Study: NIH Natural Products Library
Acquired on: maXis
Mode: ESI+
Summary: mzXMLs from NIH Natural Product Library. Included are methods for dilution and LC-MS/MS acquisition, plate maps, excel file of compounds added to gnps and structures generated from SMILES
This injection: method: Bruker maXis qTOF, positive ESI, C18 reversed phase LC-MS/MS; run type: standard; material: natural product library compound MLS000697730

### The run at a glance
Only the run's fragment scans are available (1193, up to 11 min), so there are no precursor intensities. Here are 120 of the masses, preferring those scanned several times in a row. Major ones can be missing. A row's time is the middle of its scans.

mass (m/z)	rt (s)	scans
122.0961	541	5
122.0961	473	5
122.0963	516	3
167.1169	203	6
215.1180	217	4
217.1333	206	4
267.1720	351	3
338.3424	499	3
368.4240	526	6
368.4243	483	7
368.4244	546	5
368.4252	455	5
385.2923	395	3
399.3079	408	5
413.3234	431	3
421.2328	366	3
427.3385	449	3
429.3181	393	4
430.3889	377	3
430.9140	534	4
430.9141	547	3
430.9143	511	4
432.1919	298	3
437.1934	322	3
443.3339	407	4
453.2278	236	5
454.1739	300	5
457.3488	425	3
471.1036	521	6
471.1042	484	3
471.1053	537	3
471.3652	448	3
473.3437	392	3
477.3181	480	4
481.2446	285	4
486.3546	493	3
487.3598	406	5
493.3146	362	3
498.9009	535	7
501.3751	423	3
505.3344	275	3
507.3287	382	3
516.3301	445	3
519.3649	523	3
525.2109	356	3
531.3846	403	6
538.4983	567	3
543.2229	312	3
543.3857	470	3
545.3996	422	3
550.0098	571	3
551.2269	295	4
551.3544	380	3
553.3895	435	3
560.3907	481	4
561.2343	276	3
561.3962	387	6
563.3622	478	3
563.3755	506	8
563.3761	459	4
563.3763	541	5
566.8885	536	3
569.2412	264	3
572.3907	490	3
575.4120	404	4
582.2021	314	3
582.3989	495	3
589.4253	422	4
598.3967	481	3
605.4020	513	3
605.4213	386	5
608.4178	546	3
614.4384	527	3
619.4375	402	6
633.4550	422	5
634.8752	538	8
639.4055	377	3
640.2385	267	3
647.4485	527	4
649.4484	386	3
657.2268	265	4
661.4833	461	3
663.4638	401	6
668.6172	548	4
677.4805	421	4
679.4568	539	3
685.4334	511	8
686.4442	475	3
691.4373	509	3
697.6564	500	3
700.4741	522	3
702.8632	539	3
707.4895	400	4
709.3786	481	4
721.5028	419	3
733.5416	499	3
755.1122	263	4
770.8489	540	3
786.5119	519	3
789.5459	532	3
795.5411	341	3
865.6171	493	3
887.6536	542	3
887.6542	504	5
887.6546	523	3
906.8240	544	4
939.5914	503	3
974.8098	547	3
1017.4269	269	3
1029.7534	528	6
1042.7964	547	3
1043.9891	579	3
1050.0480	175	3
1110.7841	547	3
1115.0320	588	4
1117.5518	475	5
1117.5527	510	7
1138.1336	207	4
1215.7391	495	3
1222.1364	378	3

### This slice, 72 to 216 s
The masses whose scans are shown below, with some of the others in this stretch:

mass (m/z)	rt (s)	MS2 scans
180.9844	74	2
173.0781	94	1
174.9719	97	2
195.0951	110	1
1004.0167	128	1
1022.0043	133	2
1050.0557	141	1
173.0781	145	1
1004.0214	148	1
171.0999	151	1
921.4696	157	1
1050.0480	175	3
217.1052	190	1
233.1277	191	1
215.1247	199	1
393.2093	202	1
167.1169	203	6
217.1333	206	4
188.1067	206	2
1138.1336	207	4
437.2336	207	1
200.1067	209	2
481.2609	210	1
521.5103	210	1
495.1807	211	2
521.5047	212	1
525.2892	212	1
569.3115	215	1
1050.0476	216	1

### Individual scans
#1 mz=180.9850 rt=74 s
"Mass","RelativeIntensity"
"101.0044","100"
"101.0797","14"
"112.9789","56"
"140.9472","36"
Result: Likely 5-amino-1,3,4-thiadiazole-2-sulfonamide, Nc1nnc(S(N)(=O)=O)s1 (C2H4N4O2S2, [M+H]+). Much of the strong signal is not assigned to this ion.

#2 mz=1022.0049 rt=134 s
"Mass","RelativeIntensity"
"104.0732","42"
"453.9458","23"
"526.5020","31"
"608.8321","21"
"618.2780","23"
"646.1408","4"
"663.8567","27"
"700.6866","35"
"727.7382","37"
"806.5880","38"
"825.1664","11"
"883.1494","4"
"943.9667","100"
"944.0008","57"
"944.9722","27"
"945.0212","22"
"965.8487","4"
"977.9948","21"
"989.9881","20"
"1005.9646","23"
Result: Neutral losses: CH4O to 989.9881, C6H6 to 943.9667. No confident formula. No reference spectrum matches.

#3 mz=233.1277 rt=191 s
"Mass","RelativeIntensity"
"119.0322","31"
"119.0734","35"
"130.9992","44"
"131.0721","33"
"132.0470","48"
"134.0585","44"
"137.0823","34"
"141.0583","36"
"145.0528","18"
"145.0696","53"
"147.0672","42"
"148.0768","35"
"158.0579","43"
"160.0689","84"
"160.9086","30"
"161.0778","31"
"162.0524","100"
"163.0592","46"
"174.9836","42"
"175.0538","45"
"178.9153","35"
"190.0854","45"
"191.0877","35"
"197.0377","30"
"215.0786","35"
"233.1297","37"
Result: The ion is C13H17N2O2+. A better scan would help confirm this. Much of the strong signal is not assigned to this ion.

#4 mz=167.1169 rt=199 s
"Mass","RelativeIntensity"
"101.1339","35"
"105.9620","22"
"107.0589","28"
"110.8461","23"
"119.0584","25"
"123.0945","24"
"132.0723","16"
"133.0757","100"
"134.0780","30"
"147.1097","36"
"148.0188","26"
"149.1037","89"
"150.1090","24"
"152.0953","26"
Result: Ion formula probably C9H15N2O+. Much of the strong signal is not assigned to this ion.

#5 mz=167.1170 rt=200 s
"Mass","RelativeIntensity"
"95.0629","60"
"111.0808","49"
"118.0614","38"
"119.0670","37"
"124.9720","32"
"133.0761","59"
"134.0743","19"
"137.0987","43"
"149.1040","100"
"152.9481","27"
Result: Ion formula probably C9H15N2O+. A better scan would help confirm this. Much of the strong signal is not assigned to this ion.

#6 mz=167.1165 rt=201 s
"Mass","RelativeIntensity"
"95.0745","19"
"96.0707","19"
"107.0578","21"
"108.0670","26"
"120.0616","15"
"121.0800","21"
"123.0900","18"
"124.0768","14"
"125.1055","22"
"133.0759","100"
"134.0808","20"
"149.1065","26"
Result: Ion formula probably C9H15N2O+. (p = 0.64).
Peak formulas, by exact mass: 149.1065 C9H13N2+ (H2O lost); 133.0759 C8H9N2+; 124.0768 C7H10NO+ (C2H5N lost)

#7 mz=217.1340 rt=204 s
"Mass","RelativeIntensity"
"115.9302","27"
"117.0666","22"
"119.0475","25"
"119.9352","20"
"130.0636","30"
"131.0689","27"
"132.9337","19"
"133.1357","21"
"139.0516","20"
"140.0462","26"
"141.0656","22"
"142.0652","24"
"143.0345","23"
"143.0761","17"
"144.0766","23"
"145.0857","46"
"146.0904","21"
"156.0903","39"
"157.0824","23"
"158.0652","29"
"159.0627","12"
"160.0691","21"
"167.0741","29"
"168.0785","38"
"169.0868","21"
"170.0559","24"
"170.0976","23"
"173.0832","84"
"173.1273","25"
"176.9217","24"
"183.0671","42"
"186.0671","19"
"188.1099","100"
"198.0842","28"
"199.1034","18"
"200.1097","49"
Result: The ion is C13H17N2O+. Much of the strong signal is not assigned to this ion.

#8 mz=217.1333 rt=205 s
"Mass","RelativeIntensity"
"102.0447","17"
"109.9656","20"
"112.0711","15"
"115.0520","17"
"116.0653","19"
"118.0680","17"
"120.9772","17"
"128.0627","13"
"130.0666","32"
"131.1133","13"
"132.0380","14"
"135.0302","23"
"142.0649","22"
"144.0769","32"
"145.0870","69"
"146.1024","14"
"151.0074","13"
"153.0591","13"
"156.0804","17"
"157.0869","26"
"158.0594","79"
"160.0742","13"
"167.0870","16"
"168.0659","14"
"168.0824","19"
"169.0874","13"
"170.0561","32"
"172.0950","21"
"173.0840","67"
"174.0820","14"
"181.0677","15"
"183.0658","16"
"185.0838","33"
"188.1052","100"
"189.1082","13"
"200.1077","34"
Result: Likely formula C13H16N2O ([M+H]+, ion C13H17N2O+). Much of the strong signal is not assigned to this ion.

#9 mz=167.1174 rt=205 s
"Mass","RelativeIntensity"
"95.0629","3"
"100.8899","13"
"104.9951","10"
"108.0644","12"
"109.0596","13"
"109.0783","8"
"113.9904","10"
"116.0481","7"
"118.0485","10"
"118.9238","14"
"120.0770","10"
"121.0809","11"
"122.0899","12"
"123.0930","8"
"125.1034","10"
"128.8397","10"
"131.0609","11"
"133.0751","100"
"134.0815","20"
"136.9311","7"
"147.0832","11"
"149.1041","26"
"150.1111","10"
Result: Likely formula C9H14N2O ([M+H]+, ion C9H15N2O+). Much of the strong signal is not assigned to this ion.

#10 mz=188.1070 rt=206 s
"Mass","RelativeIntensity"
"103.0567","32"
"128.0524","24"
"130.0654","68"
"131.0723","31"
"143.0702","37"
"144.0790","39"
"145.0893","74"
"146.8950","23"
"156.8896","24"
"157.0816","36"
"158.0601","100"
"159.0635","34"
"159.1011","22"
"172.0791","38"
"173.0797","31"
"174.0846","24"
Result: Likely formula C12H13NO ([M+H]+, ion C12H14NO+). Much of the strong signal is not assigned to this ion.

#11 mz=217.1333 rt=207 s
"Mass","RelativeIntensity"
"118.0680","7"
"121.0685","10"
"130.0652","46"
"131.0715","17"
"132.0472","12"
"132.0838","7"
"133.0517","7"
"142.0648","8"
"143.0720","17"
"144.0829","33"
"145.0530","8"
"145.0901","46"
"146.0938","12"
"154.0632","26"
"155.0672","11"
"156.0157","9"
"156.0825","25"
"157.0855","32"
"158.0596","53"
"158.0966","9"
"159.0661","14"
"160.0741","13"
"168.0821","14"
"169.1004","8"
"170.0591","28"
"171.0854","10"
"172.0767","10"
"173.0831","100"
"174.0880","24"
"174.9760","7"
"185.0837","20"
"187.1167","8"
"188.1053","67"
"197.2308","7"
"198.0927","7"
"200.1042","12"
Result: The ion is C13H17N2O+. (p = 1.00).
Peak formulas, by exact mass: 188.1053 C12H14NO+ (CH3N lost); 172.0767 C11H10NO+ (C2H7N lost); 168.0821 C12H10N+; 158.0966 C11H12N+ (C2H5NO lost); 158.0596 C10H8NO+ (C3H9N lost); 156.0825 C11H10N+ (C2H7NO lost); 144.0829 C10H10N+ (C3H7NO lost); 142.0648 C10H8N+ (C3H9NO lost); 130.0652 C9H8N+ (C4H9NO lost)

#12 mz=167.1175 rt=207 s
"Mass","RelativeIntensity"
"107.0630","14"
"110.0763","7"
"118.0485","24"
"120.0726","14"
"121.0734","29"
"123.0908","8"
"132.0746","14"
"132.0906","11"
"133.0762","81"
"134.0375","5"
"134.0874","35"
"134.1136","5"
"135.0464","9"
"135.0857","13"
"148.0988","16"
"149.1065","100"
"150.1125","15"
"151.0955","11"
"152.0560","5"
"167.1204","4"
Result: Likely formula C9H14N2O ([M+H]+, ion C9H15N2O+). (p = 0.89).
Peak formulas, by exact mass: 149.1065 C9H13N2+ (H2O lost); 133.0762 C8H9N2+; 123.0908 C7H11N2+ (C2H4O lost)
Structure candidates for C9H14N2O [M+H]+, most likely first: 2-ethyl-5,6,7,8-tetrahydroimidazo[1,2-a]pyridin-8-ol, CCc1cn2c(n1)C(O)CCC2: 0.07; Cc1cc(C)c(N)c(CO)c1N (in silico): 0.04; other: 0.89

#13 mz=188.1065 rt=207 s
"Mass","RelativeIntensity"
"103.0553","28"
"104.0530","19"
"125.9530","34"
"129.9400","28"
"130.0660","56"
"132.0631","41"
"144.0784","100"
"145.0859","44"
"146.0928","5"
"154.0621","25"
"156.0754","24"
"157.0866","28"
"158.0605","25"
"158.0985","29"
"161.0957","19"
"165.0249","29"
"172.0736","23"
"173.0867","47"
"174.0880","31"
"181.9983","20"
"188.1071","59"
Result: Ion formula probably C12H14NO+. A better scan would help confirm this. Much of the strong signal is not assigned to this ion.

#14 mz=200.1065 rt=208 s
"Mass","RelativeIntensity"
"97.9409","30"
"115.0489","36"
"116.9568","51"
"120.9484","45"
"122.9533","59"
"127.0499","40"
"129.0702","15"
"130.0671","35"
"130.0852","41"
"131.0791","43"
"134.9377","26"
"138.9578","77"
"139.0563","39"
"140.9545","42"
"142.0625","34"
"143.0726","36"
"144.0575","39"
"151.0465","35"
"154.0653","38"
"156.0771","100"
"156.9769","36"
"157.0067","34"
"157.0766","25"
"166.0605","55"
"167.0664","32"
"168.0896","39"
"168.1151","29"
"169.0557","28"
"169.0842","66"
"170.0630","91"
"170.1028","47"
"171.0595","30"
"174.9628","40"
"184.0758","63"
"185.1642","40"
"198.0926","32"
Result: Elutes with scan 8, and together they fit one molecule, C13H16N2O, as [M+H]+ there and [M+H-NH3]+ here. Going by this scan only: Neutral losses: C2H6O to 154.0653. No confident formula. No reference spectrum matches.

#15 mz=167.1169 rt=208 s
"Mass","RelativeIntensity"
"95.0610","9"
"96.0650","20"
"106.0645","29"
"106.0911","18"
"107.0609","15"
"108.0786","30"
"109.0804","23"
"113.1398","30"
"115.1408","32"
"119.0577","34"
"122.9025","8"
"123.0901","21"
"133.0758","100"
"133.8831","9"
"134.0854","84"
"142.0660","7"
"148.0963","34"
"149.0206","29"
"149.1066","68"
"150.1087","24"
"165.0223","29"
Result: Likely formula C9H14N2O ([M+H]+, ion C9H15N2O+). (p = 0.84).
Peak formulas, by exact mass: 149.1066 C9H13N2+ (H2O lost); 133.0758 C8H9N2+; 123.0901 C7H11N2+ (C2H4O lost); 107.0609 C6H7N2+ (C3H8O lost); 106.0645 C7H8N+ (C2H7NO lost); 95.0610 C5H7N2+ (C4H8O lost)

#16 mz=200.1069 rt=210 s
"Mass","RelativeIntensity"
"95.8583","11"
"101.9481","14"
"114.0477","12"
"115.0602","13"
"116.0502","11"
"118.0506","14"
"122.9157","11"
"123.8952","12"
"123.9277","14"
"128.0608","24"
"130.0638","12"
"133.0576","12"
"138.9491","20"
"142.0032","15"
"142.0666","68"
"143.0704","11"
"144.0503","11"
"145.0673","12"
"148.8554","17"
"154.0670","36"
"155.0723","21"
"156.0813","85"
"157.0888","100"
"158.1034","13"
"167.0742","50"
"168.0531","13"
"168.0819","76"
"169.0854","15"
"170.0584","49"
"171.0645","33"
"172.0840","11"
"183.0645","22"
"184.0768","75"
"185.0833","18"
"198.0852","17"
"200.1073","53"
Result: Elutes with scan 8, and the two masses fit one molecule, C13H16N2O, as [M+H]+ there and [M+H-NH3]+ here. The ion is then C13H14NO+.
Peak formulas, by exact mass: 200.1073 C13H14NO+ precursor; 184.0768 C12H10NO+ (CH4 lost); 168.0819 C12H10N+ (CH4O lost); 156.0813 C11H10N+ (C2H4O lost); 154.0670 C11H8N+ (C2H6O lost); 142.0666 C10H8N+ (C3H6O lost); 130.0638 C9H8N+ (C4H6O lost); 116.0502 C8H6N+ (C5H8O lost)

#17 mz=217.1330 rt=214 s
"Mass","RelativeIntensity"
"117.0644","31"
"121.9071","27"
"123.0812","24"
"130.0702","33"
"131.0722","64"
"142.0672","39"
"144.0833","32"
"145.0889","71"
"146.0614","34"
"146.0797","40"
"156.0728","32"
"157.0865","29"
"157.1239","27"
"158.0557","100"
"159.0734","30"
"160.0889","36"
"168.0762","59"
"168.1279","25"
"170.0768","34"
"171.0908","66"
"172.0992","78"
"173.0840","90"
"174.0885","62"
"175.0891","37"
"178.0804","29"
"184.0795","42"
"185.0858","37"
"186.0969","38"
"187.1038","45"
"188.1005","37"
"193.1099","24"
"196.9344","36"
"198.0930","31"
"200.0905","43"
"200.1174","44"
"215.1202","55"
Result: The ion is C13H17N2O+. Much of the strong signal is not assigned to this ion.

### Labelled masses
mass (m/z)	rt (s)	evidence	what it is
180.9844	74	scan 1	likely 5-amino-1,3,4-thiadiazole-2-sulfonamide, C2H4N4O2S2 [M+H]+ (the spectrum may be mixed)
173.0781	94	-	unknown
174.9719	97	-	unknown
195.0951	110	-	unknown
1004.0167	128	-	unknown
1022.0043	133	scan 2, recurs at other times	unknown (perhaps background, or a peak's tail)
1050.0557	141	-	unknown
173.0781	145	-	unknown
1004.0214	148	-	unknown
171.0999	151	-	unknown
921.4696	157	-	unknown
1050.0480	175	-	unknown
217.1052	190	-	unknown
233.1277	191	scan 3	probably C13H17N2O2+ (the spectrum may be mixed)
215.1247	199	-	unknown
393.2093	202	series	likely a PEG-type polymer or detergent, one of a series 44.026 Da apart in neutral mass
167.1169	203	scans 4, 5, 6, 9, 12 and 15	probably C9H14N2O [M+H]+ (the spectrum may be mixed)
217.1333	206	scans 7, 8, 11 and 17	probably C13H16N2O [M+H]+ (the spectrum may be mixed)
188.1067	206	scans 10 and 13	probably C12H13NO [M+H]+ (the spectrum may be mixed)
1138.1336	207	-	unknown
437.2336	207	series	likely a PEG-type polymer or detergent, one of a series 44.026 Da apart in neutral mass
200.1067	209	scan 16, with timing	probably [M+H-NH3]+ of the molecule that gives 217.1333 (C13H16N2O)
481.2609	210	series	likely a PEG-type polymer or detergent, one of a series 44.026 Da apart in neutral mass
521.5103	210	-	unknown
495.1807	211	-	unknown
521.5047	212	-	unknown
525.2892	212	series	likely a PEG-type polymer or detergent, one of a series 44.026 Da apart in neutral mass
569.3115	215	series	likely a PEG-type polymer or detergent, one of a series 44.026 Da apart in neutral mass
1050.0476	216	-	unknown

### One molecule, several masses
- At 206 s, 2 masses probably come from one molecule, C13H16N2O: 217.1333 [M+H]+ and 200.1067 [M+H-NH3]+.